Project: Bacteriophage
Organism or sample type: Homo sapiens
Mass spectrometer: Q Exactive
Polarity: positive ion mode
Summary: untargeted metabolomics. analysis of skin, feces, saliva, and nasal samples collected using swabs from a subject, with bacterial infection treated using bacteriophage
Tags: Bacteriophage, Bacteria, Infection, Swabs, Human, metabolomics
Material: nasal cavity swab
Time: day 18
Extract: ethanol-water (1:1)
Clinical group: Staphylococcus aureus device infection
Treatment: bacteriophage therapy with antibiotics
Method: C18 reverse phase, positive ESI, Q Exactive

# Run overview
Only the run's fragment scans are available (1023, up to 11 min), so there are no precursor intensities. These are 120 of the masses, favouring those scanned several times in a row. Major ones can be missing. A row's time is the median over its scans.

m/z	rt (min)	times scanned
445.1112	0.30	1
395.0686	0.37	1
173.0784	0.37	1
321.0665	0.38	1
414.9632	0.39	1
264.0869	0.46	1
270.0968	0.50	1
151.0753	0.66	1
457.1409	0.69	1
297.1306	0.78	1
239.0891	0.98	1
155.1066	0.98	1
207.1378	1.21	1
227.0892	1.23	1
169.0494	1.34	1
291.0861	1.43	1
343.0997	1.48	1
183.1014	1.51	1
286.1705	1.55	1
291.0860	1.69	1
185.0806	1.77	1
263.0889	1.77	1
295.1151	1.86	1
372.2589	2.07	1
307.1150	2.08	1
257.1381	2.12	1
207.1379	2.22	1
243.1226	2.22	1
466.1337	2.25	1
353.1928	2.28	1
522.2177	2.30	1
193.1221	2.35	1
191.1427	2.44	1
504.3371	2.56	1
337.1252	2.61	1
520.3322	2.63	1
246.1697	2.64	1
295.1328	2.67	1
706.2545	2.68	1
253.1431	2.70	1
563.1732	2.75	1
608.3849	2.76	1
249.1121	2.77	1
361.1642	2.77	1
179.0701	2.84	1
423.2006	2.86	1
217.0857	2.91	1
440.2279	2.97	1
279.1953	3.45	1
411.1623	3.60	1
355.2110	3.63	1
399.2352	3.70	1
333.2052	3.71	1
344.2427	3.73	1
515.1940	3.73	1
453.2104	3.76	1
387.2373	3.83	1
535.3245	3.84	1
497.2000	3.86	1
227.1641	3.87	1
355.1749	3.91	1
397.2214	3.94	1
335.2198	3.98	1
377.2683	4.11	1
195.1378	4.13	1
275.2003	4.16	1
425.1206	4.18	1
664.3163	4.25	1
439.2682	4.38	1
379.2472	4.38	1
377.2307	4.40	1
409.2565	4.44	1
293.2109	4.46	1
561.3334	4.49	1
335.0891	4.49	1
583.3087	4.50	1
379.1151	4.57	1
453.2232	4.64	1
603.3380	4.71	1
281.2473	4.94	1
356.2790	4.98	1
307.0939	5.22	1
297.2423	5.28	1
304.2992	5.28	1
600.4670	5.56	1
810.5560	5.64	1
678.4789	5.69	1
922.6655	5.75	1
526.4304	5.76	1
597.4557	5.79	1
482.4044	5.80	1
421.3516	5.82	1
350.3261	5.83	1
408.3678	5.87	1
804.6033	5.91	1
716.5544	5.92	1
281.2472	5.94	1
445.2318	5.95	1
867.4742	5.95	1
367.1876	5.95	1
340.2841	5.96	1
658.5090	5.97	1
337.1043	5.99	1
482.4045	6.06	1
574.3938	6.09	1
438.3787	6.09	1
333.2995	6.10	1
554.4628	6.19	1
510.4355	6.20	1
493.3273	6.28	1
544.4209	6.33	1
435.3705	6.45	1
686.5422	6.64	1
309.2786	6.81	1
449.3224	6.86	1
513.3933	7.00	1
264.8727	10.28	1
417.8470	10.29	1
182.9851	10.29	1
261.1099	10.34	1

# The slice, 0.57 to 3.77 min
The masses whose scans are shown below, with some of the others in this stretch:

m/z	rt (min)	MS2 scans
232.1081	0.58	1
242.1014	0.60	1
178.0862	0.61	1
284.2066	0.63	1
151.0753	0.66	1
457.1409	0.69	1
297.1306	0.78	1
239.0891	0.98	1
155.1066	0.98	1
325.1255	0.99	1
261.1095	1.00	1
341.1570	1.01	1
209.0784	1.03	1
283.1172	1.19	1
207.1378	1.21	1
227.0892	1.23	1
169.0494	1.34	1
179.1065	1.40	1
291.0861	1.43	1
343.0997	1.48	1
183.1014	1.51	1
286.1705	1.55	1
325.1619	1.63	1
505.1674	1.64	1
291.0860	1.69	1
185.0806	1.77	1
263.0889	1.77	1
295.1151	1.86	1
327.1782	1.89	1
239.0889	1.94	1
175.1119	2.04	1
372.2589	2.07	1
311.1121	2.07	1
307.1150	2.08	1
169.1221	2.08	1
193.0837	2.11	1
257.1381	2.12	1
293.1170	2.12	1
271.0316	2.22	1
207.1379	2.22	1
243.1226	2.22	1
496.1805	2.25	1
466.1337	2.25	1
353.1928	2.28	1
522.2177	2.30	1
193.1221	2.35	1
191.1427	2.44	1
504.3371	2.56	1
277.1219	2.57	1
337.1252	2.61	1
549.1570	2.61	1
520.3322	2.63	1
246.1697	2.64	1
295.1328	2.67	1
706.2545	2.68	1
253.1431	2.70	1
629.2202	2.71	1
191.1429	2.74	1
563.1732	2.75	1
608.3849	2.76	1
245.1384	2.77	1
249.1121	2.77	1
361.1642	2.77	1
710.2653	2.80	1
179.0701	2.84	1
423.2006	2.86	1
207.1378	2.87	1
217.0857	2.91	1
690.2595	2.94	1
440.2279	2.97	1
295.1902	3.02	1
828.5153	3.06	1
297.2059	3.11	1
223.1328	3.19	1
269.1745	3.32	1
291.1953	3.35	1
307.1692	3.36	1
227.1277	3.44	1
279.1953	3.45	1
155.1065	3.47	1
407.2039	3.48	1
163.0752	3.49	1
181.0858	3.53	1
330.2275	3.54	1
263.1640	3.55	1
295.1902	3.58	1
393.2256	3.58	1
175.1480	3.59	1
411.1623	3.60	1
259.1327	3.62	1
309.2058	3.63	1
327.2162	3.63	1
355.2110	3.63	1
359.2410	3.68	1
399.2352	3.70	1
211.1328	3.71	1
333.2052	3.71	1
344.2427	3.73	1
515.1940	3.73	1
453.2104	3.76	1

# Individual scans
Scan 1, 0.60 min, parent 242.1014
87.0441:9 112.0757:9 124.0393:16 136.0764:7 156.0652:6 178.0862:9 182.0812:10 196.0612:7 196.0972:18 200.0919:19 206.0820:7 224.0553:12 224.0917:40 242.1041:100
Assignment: Mass differences fit H2O to 224.0917, C2H2O to 200.0919, CH2O2 to 196.0972, C2H4O2 to 182.0812. Tentative formulas, best first: C11H16NO5+ 0.79. The first would be C11H15NO5 as [M+H]+. Assuming C11H16NO5+: fragment formulas: 224.0917 C11H14NO4+, 206.0820 C11H12NO3+, 200.0919 C9H14NO4+, 196.0972 C10H14NO3+, 196.0612 C9H10NO4+, 182.0812 C9H12NO3+, 178.0862 C10H12NO2+, 156.0652 C7H10NO3+, 136.0764 C8H10NO+, 124.0393 C6H6NO2+, 112.0757 C6H10NO+, 87.0441 C4H7O2+.

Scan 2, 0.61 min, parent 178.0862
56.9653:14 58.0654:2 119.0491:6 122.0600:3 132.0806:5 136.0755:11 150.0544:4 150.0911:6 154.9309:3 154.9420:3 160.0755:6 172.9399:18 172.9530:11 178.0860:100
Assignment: The ion is C10H12NO2+.

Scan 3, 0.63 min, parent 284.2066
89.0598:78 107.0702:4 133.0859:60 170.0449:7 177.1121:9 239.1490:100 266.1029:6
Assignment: Tentatively 3,6,9,12,15-Pentaoxaheptadecan-1-ol, CCOCCOCCOCCOCCOCCO (C12H26O6, [M+NH4]+). Confidence 0.54. Class: Organooxygen compounds.
Peak assignments:
239.1490: C10H23O6+ loss of C2H7N
133.0859: C6H13O3+
107.0702: C4H11O3+
89.0598: C4H9O2+
Candidates for C12H26O6 [M+NH4]+, with the chance of each:
3,6,9,12,15-Pentaoxaheptadecan-1-ol, CCOCCOCCOCCOCCOCCO: 0.54
not listed: 0.46

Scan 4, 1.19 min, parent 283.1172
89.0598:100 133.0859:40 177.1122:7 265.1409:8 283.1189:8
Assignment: Level 4: C14H18O6 | [M+H]+.
Peak assignments:
283.1189: precursor
133.0859: C6H13O3+
89.0598: C4H9O2+

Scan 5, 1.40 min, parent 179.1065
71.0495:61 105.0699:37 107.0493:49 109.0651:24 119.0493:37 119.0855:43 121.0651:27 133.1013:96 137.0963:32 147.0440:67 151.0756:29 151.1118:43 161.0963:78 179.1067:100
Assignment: C11H15O2+; most likely C11H14O2 as [M+H]+. No structure assigned. Confidence 0.74.
Peak assignments:
179.1067: precursor
161.0963: C11H13O+ loss of H2O
151.1118: C10H15O+ loss of CO
151.0756: C9H11O2+ loss of C2H4
137.0963: C9H13O+ loss of C2H2O
133.1013: C10H13+ loss of CH2O2
121.0651: C8H9O+ loss of C3H6O
119.0855: C9H11+ loss of C2H4O2
119.0493: C8H7O+ loss of C3H8O
109.0651: C7H9O+ loss of C4H6O
107.0493: C7H7O+ loss of C4H8O
105.0699: C8H9+ loss of C3H6O2
71.0495: C4H7O+
Candidates, with the chance of each:
Loliolide, CC1(C)CC(O)CC2(C)OC(=O)C=C12 as [M+H-H2O]+: 0.19
4a,7-dimethyl-6,8a-dihydro-5H-chromen-2-one, CC1=CC2OC(=O)C=CC2(C)CC1 as [M+H]+: 0.04
not listed: 0.77

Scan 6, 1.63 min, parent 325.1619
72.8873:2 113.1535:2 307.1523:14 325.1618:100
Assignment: The ion is C15H26NaO6+. Confidence 0.95.
Peak assignments:
325.1618: precursor
307.1523: C15H24NaO5+ loss of H2O

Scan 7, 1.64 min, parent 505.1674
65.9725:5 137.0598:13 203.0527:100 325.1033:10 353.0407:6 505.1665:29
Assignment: The ion is C23H30NaO11+. Confidence 0.99.
Peak assignments:
505.1665: precursor
203.0527: C6H12NaO6+
137.0598: C8H9O2+

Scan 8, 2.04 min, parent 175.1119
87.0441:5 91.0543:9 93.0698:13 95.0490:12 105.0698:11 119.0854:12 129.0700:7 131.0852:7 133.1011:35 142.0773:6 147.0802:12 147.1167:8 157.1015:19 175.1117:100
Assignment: The ion is C12H15O+. Confidence 1.00.
Peak assignments:
175.1117: precursor
157.1015: C12H13+ loss of H2O
147.1167: C11H15+ loss of CO
147.0802: C10H11O+ loss of C2H4
142.0773: C11H10+•
133.1011: C10H13+ loss of C2H2O
131.0852: C10H11+ loss of C2H4O
129.0700: C10H9+ loss of C2H6O
119.0854: C9H11+ loss of C3H4O
105.0698: C8H9+ loss of C4H6O
95.0490: C6H7O+ loss of C6H8
93.0698: C7H9+ loss of C5H6O
91.0543: C7H7+ loss of C5H8O

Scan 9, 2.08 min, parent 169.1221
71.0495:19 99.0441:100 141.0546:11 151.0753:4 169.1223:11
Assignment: The ion is C10H17O2+. Confidence 1.00.
Peak assignments:
169.1223: precursor
99.0441: C5H7O2+ loss of C5H10
71.0495: C4H7O+ loss of C6H10O

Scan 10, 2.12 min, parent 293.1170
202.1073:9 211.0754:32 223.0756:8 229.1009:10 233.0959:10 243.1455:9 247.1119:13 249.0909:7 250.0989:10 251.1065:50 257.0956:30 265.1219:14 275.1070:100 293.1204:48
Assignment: The ion is C19H17O3+. Confidence 1.00.
Peak assignments:
293.1204: precursor
275.1070: C19H15O2+ loss of H2O
265.1219: C18H17O2+ loss of CO
257.0956: C19H13O+ loss of 2 H2O
251.1065: C17H15O2+ loss of C2H2O
249.0909: C17H13O2+ loss of C2H4O
247.1119: C18H15O+ loss of CH2O2
233.0959: C17H13O+ loss of C2H4O2
229.1009: C18H13+ loss of CH2O2 + H2O
223.0756: C15H11O2+ loss of C4H6O
211.0754: C14H11O2+ loss of C5H6O

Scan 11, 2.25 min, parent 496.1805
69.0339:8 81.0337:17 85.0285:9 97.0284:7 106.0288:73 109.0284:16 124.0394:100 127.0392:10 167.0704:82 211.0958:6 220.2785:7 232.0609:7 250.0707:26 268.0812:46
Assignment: C23H30NO11+; most likely C23H29NO11 as [M+H]+. No structure assigned. Confidence 0.97.
Peak assignments:
268.0812: C12H14NO6+
250.0707: C12H12NO5+
232.0609: C12H10NO4+
211.0958: C11H15O4+
167.0704: C9H11O3+
127.0392: C6H7O3+
124.0394: C6H6NO2+
109.0284: C6H5O2+
106.0288: C6H4NO+
97.0284: C5H5O2+
85.0285: C4H5O2+
81.0337: C5H5O+
69.0339: C4H5O+
Candidates for C23H29NO11 [M+H]+, with the chance of each:
COc1cc(CC(O)CO)cc(OC)c1OC1OC(COC(=O)c2cccnc2)C(O)C(O)C1O (in silico): 0.13
not listed: 0.87

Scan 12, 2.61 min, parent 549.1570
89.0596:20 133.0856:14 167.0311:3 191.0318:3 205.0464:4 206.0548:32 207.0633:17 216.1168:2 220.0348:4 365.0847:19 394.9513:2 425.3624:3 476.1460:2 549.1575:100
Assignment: C24H30NaO13+; most likely C24H30O13 as [M+Na]+. No structure assigned. Confidence 0.95. Class: Tannins.
Peak assignments:
549.1575: precursor
365.0847: C15H18NaO9+
220.0348: C9H9NaO5+•
207.0633: C9H12NaO4+
206.0548: C9H11NaO4+•
205.0464: C9H10NaO4+
191.0318: C8H8NaO4+
167.0311: C6H8NaO4+
133.0856: C6H13O3+
89.0596: C4H9O2+
Candidates for C24H30O13 [M+Na]+, with the chance of each:
COc1cc(C(=O)OCC2OC(Oc3c(OC)cc(CO)cc3OC)C(O)C(O)C2O)cc(OC)c1O (in silico): 0.20
not listed: 0.80

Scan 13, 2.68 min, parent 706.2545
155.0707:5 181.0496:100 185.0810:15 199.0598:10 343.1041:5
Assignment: C30H44NO18+; most likely C30H40O18 as [M+NH4]+. No structure assigned. Confidence 0.99. Class: Tannins.
Peak assignments:
199.0598: C9H11O5+
185.0810: C9H13O4+
181.0496: C9H9O4+
155.0707: C8H11O3+

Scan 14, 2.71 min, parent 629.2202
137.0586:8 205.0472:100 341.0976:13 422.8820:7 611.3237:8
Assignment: The ion is C30H38NaO13+. Confidence 0.91.
Peak assignments:
205.0472: C9H10NaO4+

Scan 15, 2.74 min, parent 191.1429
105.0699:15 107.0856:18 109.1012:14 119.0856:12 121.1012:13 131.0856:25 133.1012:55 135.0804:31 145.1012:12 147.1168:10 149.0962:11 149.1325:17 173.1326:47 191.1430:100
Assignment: Level 3: related to the [M+H]+ ion of b-Caryophyllene oxide, C=C1CCC2OC2(C)CCC2C1CC2(C)C, with -C2H6 (-30.0470 Da). Formula C13H18O, [M+H]+. The formula is firmer than the structure.
Peak assignments:
191.1430: precursor
173.1326: C13H17+ loss of H2O
149.1325: C11H17+ loss of C2H2O
149.0962: C10H13O+ loss of C3H6
147.1168: C11H15+ loss of C2H4O
145.1012: C11H13+ loss of C2H6O
135.0804: C9H11O+ loss of C4H8
133.1012: C10H13+ loss of C3H6O
131.0856: C10H11+ loss of C3H8O
121.1012: C9H13+ loss of C4H6O
119.0856: C9H11+ loss of C4H8O
109.1012: C8H13+ loss of C5H6O
107.0856: C8H11+ loss of C5H8O
105.0699: C8H9+ loss of C5H10O

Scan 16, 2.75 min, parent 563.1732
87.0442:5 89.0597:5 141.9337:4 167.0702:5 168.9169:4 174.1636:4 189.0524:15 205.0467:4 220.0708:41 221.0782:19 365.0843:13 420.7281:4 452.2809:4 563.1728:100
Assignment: C25H32NaO13+; most likely C25H32O13 as [M+Na]+. No structure assigned. Confidence 0.93. Class: Tannins.
Peak assignments:
563.1728: precursor
365.0843: C15H18NaO9+
221.0782: C10H14NaO4+
220.0708: C10H13NaO4+•
205.0467: C9H10NaO4+
189.0524: C9H10NaO3+
167.0702: C9H11O3+
89.0597: C4H9O2+
87.0442: C4H7O2+

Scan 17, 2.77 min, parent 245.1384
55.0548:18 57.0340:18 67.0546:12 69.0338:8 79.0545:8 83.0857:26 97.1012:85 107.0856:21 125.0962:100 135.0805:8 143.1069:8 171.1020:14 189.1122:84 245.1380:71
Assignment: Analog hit: Diethyl 2-methyl-3-oxosuccinate | CCOC(=O)C(=O)C(C)C(=O)OCC | [M+H]+ | delta +42.0470 | +C3H6. So [M+H]+ of C12H20O5. The formula is firmer than the structure.
Peak assignments:
245.1380: precursor
189.1122: C9H17O4+ loss of C3H4O
171.1020: C9H15O3+ loss of C3H6O2
135.0805: C9H11O+
125.0962: C8H13O+
107.0856: C8H11+
97.1012: C7H13+
83.0857: C6H11+
79.0545: C6H7+
69.0338: C4H5O+
67.0546: C5H7+
57.0340: C3H5O+
55.0548: C4H7+

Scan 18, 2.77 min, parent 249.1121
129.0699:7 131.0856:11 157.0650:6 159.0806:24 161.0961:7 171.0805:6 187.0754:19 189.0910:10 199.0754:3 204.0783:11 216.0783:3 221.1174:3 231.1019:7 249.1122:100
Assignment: The ion is C14H17O4+. Confidence 1.00.
Peak assignments:
249.1122: precursor
231.1019: C14H15O3+ loss of H2O
221.1174: C13H17O3+ loss of CO
216.0783: C13H12O3+•
204.0783: C12H12O3+•
199.0754: C13H11O2+
189.0910: C12H13O2+ loss of C2H4O2
187.0754: C12H11O2+ loss of C2H6O2
171.0805: C12H11O+ loss of C2H6O3
161.0961: C11H13O+ loss of C3H4O3
159.0806: C11H11O+ loss of C3H6O3
157.0650: C11H9O+ loss of C3H8O3
131.0856: C10H11+
129.0699: C10H9+

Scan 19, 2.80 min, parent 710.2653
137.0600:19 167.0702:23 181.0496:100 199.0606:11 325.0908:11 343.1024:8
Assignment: C33H44NO16+; most likely C33H40O16 as [M+NH4]+. No structure assigned. Confidence 0.98. Class: Tannins.
Peak assignments:
343.1024: C15H19O9+
325.0908: C15H17O8+
199.0606: C9H11O5+
181.0496: C9H9O4+
167.0702: C9H11O3+
137.0600: C8H9O2+

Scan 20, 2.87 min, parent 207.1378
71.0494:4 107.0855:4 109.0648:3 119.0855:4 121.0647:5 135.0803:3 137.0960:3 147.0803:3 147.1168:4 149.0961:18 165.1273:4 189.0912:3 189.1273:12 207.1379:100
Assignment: C13H19O2+; most likely C13H18O2 as [M+H]+. No structure assigned. Confidence 0.80.
Peak assignments:
207.1379: precursor
189.1273: C13H17O+ loss of H2O
165.1273: C11H17O+ loss of C2H2O
149.0961: C10H13O+ loss of C3H6O
147.1168: C11H15+ loss of C2H4O2
147.0803: C10H11O+ loss of C3H8O
137.0960: C9H13O+ loss of C4H6O
135.0803: C9H11O+ loss of C4H8O
121.0647: C8H9O+ loss of C5H10O
119.0855: C9H11+ loss of C4H8O2
109.0648: C7H9O+ loss of C6H10O
107.0855: C8H11+
71.0494: C4H7O+
Candidates for C13H18O2 [M+H]+, with the chance of each:
4-Oxo-b-ionone, CC(=O)C=CC1=C(C)C(=O)CCC1(C)C: 0.07
CC1=CCC2(O1)C(C)=CC(=O)CC2(C)C: 0.06
3,5,5-trimethyl-4-[(E)-3-oxobut-1-enyl]cyclohex-3-en-1-one, CC(=O)C=CC1=C(C)CC(=O)CC1(C)C: 0.05
not listed: 0.82

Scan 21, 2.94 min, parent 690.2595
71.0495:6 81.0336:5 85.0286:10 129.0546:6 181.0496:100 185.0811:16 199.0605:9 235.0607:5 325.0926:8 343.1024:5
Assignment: C30H44NO17+; most likely C30H40O17 as [M+NH4]+. No structure assigned. Confidence 0.99. Class: Tannins.
Peak assignments:
343.1024: C15H19O9+
325.0926: C15H17O8+
235.0607: C12H11O5+
199.0605: C9H11O5+
185.0811: C9H13O4+
181.0496: C9H9O4+
129.0546: C6H9O3+
85.0286: C4H5O2+
81.0336: C5H5O+
71.0495: C4H7O+
Candidates for C30H40O17 [M+NH4]+, with the chance of each:
COc1cc(OC)c(OC2OC(COC(=O)c3cc(OC)c(OC4OC(C)C(O)C(O)C4O)c(OC)c3)C(O)C(O)C2O)c(OC)c1 (in silico): 0.07
COc1cc(OC2OC(COC(=O)c3cc(OC)c(OC4OC(C)C(O)C(O)C4O)c(OC)c3)C(O)C(O)C2O)cc(OC)c1OC (in silico): 0.06
not listed: 0.87

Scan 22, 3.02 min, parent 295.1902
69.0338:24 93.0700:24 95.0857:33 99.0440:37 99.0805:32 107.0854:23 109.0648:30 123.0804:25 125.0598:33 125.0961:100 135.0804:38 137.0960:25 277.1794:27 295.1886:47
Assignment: C17H27O4+; most likely C17H26O4 as [M+H]+. No structure assigned. Confidence 0.80.
Peak assignments:
295.1886: precursor
277.1794: C17H25O3+ loss of H2O
137.0960: C9H13O+
135.0804: C9H11O+
125.0961: C8H13O+
125.0598: C7H9O2+
123.0804: C8H11O+
109.0648: C7H9O+
107.0854: C8H11+
99.0805: C6H11O+
99.0440: C5H7O2+
95.0857: C7H11+
93.0700: C7H9+
69.0338: C4H5O+

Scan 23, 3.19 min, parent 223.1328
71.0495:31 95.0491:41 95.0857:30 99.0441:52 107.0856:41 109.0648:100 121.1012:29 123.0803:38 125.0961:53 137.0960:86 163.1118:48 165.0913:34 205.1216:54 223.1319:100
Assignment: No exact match. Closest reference: 2-(6-hydroxy-6-methyloctyl)-2H-furan-5-one, CCC(C)(O)CCCCCC1C=CC(=O)O1 ([M+H-H2O]+ 209.1536), shifted by +13.9793 (+O -H2). Ion formula C13H19O3+. The formula is firmer than the structure.
Peak assignments:
223.1319: precursor
205.1216: C13H17O2+ loss of H2O
163.1118: C11H15O+ loss of C2H4O2
137.0960: C9H13O+ loss of C4H6O2
125.0961: C8H13O+ loss of C5H6O2
123.0803: C8H11O+
121.1012: C9H13+
109.0648: C7H9O+
107.0856: C8H11+
99.0441: C5H7O2+
95.0857: C7H11+
95.0491: C6H7O+
71.0495: C4H7O+

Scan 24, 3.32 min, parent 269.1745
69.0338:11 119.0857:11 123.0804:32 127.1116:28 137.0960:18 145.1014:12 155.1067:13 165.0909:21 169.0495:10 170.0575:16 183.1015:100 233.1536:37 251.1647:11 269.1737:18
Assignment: The ion is C15H25O4+. Confidence 1.00.
Peak assignments:
269.1737: precursor
251.1647: C15H23O3+ loss of H2O
233.1536: C15H21O2+ loss of 2 H2O
183.1015: C10H15O3+ loss of C5H10O
170.0575: C8H10O4+•
169.0495: C8H9O4+
165.0909: C10H13O2+
155.1067: C9H15O2+
145.1014: C11H13+
137.0960: C9H13O+
127.1116: C8H15O+
123.0804: C8H11O+
119.0857: C9H11+
69.0338: C4H5O+

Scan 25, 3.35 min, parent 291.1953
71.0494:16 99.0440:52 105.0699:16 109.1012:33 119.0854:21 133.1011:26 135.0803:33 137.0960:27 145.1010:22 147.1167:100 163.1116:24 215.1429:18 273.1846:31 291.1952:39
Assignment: The ion is C18H27O3+. Confidence 1.00.
Peak assignments:
291.1952: precursor
273.1846: C18H25O2+ loss of H2O
215.1429: C15H19O+ loss of C3H8O2
163.1116: C11H15O+
147.1167: C11H15+
145.1010: C11H13+
137.0960: C9H13O+
135.0803: C9H11O+
133.1011: C10H13+
119.0854: C9H11+
109.1012: C8H13+
105.0699: C8H9+
99.0440: C5H7O2+
71.0494: C4H7O+

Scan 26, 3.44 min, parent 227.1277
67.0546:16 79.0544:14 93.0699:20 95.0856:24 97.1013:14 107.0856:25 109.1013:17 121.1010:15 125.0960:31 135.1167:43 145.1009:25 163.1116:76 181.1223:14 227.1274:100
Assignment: C12H19O4+; most likely C12H18O4 as [M+H]+. No structure assigned. Confidence 0.95.
Peak assignments:
227.1274: precursor
181.1223: C11H17O2+ loss of CH2O2
163.1116: C11H15O+ loss of CH2O2 + H2O
145.1009: C11H13+
135.1167: C10H15+ loss of C2H4O4
125.0960: C8H13O+
121.1010: C9H13+
109.1013: C8H13+
107.0856: C8H11+
97.1013: C7H13+
95.0856: C7H11+
93.0699: C7H9+
79.0544: C6H7+
67.0546: C5H7+

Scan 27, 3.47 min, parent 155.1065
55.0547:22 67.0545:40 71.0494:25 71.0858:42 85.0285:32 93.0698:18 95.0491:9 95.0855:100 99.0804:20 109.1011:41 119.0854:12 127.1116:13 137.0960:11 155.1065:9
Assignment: The ion is C9H15O2+. Confidence 1.00.
Peak assignments:
155.1065: precursor
137.0960: C9H13O+ loss of H2O
127.1116: C8H15O+ loss of CO
119.0854: C9H11+ loss of 2 H2O
109.1011: C8H13+ loss of CH2O2
99.0804: C6H11O+ loss of C3H4O
95.0855: C7H11+ loss of C2H4O2
95.0491: C6H7O+ loss of C3H8O
93.0698: C7H9+ loss of C2H6O2
85.0285: C4H5O2+ loss of C5H10
71.0858: C5H11+ loss of C4H4O2
71.0494: C4H7O+ loss of C5H8O
67.0545: C5H7+ loss of C4H8O2
55.0547: C4H7+

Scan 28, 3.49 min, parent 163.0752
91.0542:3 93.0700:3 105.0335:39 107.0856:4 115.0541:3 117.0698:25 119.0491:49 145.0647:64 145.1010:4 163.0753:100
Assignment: The ion is C10H11O2+. Confidence 1.00.
Peak assignments:
163.0753: precursor
145.0647: C10H9O+ loss of H2O
119.0491: C8H7O+ loss of C2H4O
117.0698: C9H9+ loss of CH2O2
115.0541: C9H7+ loss of CH4O2
107.0856: C8H11+ loss of C2O2
105.0335: C7H5O+ loss of C3H6O
93.0700: C7H9+ loss of C3H2O2
91.0542: C7H7+ loss of C3H4O2

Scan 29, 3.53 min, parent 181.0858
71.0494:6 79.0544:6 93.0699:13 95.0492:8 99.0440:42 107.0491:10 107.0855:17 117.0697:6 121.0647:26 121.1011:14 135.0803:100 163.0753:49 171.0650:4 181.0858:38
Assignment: The ion is C10H13O3+. Confidence 1.00.
Peak assignments:
181.0858: precursor
163.0753: C10H11O2+ loss of H2O
135.0803: C9H11O+ loss of CH2O2
121.0647: C8H9O+ loss of C2H4O2
117.0697: C9H9+ loss of CH2O2 + H2O
107.0855: C8H11+ loss of C2H2O3
107.0491: C7H7O+ loss of C3H6O2
99.0440: C5H7O2+ loss of C5H6O
95.0492: C6H7O+ loss of C4H6O2
93.0699: C7H9+ loss of C3H4O3
79.0544: C6H7+
71.0494: C4H7O+

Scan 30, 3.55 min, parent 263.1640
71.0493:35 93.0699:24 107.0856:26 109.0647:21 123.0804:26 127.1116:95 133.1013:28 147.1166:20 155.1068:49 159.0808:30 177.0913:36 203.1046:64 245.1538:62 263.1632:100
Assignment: The ion is C16H23O3+. Confidence 1.00.
Peak assignments:
263.1632: precursor
245.1538: C16H21O2+ loss of H2O
177.0913: C11H13O2+ loss of C5H10O
159.0808: C11H11O+
155.1068: C9H15O2+
147.1166: C11H15+
133.1013: C10H13+
127.1116: C8H15O+
123.0804: C8H11O+
109.0647: C7H9O+
107.0856: C8H11+
93.0699: C7H9+
71.0493: C4H7O+

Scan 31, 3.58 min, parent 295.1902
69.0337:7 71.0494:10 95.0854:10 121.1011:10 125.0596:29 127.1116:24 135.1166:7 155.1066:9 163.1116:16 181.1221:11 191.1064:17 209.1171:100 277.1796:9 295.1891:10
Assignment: The ion is C17H27O4+. Confidence 1.00.
Peak assignments:
295.1891: precursor
277.1796: C17H25O3+ loss of H2O
209.1171: C12H17O3+ loss of C5H10O
191.1064: C12H15O2+
181.1221: C11H17O2+
163.1116: C11H15O+
155.1066: C9H15O2+
135.1166: C10H15+
127.1116: C8H15O+
125.0596: C7H9O2+
121.1011: C9H13+
95.0854: C7H11+
71.0494: C4H7O+
69.0337: C4H5O+

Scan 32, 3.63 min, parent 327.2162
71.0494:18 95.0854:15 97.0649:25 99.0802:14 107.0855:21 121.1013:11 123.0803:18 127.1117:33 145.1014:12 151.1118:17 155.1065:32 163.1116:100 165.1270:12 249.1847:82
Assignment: The ion is C18H31O5+. Confidence 0.98.
Peak assignments:
249.1847: C16H25O2+ loss of C2H6O3
165.1270: C11H17O+
163.1116: C11H15O+
155.1065: C9H15O2+
151.1118: C10H15O+
145.1014: C11H13+
127.1117: C8H15O+
123.0803: C8H11O+
121.1013: C9H13+
107.0855: C8H11+
99.0802: C6H11O+
97.0649: C6H9O+
95.0854: C7H11+
71.0494: C4H7O+

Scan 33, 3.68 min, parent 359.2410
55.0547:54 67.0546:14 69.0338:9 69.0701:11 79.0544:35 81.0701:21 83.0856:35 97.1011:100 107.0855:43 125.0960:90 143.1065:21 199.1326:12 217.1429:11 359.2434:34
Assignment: Level 3: related to the [M+H]+ ion of Dibutyl nonanedioate, CCCCOC(=O)CCCCCCCC(=O)OCCCC, with +C2H2O2 (+58.0055 Da). Ion C19H35O6+, neutral C19H34O6. Treat the relationship as a lead only.
Peak assignments:
359.2434: precursor
143.1065: C8H15O2+
125.0960: C8H13O+
107.0855: C8H11+
97.1011: C7H13+
83.0856: C6H11+
81.0701: C6H9+
79.0544: C6H7+
69.0701: C5H9+
69.0338: C4H5O+
67.0546: C5H7+
55.0547: C4H7+

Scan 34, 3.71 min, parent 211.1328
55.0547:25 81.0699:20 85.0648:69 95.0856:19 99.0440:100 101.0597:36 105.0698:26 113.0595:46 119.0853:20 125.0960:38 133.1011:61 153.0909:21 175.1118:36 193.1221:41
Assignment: The ion is C12H19O3+. Confidence 1.00.
Peak assignments:
193.1221: C12H17O2+ loss of H2O
175.1118: C12H15O+ loss of 2 H2O
153.0909: C9H13O2+ loss of C3H6O
133.1011: C10H13+ loss of C2H6O3
125.0960: C8H13O+ loss of C4H6O2
119.0853: C9H11+ loss of C3H8O3
113.0595: C6H9O2+ loss of C6H10O
105.0698: C8H9+
101.0597: C5H9O2+
99.0440: C5H7O2+
95.0856: C7H11+
85.0648: C5H9O+
81.0699: C6H9+
55.0547: C4H7+

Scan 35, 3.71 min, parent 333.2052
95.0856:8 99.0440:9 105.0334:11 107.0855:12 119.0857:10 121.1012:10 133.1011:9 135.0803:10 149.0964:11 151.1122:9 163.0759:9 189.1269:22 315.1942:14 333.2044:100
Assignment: The ion is C20H29O4+. Confidence 1.00.
Peak assignments:
333.2044: precursor
189.1269: C13H17O+
163.0759: C10H11O2+
151.1122: C10H15O+
149.0964: C10H13O+
135.0803: C9H11O+
133.1011: C10H13+
121.1012: C9H13+
119.0857: C9H11+
107.0855: C8H11+
105.0334: C7H5O+
99.0440: C5H7O2+
95.0856: C7H11+

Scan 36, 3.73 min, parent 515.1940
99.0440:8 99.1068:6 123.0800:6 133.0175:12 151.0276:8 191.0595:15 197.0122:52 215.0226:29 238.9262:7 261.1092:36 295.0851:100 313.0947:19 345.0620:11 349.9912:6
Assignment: Low-mass fragments fit 123.0800 C8H11O+, 99.0440 C5H7O2+.

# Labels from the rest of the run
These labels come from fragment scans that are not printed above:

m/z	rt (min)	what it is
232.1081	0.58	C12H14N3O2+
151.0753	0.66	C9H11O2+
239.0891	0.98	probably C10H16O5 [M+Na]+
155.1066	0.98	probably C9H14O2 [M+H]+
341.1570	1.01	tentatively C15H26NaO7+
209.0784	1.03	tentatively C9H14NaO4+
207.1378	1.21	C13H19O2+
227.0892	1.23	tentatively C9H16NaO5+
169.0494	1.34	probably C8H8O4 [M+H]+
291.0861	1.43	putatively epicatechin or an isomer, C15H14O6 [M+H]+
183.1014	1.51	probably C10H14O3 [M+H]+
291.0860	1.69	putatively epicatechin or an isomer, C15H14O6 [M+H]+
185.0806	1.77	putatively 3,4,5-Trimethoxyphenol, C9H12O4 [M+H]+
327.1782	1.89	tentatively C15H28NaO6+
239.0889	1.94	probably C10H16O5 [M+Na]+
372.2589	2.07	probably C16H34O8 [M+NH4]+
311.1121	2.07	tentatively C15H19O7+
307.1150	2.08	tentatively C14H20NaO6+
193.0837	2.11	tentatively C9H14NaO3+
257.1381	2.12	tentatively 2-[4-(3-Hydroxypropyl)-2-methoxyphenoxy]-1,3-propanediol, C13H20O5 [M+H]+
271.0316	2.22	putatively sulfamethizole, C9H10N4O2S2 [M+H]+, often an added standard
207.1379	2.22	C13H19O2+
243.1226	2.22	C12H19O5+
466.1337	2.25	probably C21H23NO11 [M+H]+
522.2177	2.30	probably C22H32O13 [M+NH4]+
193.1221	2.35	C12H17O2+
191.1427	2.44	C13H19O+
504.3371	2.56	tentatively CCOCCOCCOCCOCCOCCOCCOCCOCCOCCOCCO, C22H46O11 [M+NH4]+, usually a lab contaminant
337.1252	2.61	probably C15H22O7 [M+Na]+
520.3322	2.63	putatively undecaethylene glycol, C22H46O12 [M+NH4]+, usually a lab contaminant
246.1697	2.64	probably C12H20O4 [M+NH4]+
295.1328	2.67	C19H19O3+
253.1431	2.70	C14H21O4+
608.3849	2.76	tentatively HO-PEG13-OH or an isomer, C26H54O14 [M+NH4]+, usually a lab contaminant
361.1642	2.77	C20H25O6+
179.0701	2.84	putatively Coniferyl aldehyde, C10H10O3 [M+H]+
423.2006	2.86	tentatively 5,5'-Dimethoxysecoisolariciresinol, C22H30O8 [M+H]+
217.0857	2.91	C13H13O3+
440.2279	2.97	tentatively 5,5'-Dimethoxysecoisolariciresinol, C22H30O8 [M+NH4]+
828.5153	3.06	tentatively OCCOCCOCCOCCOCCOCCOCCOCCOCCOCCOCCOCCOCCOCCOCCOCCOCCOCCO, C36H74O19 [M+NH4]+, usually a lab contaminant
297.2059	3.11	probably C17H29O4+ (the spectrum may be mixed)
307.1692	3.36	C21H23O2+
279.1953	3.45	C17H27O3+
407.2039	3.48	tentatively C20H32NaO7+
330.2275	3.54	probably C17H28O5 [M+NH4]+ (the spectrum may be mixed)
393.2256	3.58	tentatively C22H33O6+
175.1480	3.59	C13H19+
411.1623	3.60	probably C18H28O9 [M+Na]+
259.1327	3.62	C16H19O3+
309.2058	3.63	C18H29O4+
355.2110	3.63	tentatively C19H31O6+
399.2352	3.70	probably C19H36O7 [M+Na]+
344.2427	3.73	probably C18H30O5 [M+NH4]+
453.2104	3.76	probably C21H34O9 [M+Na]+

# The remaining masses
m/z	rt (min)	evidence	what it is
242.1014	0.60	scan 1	unknown
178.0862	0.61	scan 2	probably C10H12NO2+
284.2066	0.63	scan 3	tentatively 3,6,9,12,15-Pentaoxaheptadecan-1-ol, C12H26O6 [M+NH4]+, usually a lab contaminant
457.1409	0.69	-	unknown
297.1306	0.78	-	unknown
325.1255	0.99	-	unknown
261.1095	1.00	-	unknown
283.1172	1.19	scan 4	probably C14H18O6 [M+H]+
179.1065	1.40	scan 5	probably C11H14O2 [M+H]+
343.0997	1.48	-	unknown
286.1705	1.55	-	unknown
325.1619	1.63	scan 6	C15H26NaO6+
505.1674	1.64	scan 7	C23H30NaO11+
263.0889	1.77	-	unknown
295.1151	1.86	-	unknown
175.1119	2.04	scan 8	C12H15O+
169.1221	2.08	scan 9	C10H17O2+
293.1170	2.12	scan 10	C19H17O3+
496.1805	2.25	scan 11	probably C23H29NO11 [M+H]+
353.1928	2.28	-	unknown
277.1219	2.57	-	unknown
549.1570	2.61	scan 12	probably C24H30O13 [M+Na]+
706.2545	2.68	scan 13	probably C30H40O18 [M+NH4]+
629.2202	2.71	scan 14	C30H38NaO13+
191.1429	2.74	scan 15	probably C13H18O [M+H]+
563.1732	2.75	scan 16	probably C25H32O13 [M+Na]+
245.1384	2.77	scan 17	probably C12H20O5 [M+H]+
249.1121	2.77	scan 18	C14H17O4+
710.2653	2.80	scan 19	probably C33H40O16 [M+NH4]+
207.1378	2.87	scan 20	probably C13H18O2 [M+H]+
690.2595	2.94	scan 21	probably C30H40O17 [M+NH4]+
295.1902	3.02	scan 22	probably C17H26O4 [M+H]+
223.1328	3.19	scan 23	C13H19O3+
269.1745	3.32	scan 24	C15H25O4+
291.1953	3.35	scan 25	C18H27O3+
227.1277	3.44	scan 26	probably C12H18O4 [M+H]+
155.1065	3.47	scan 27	C9H15O2+
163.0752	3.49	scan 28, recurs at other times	C10H11O2+ (perhaps background, or a peak's tail)
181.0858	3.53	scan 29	C10H13O3+
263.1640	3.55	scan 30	C16H23O3+
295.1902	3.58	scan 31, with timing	probably [M+H-H2O]+ of the molecule that gives 330.2275 (C17H28O5)
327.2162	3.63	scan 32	C18H31O5+
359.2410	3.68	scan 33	probably C19H34O6 [M+H]+
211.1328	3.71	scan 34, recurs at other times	C12H19O3+ (perhaps background, or a peak's tail)
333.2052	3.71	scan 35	C20H29O4+
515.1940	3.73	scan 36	unknown

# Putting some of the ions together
- At 3.54 min, 2 masses probably come from one molecule, C17H28O5: 330.2275 [M+NH4]+ and 295.1902 [M+H-H2O]+.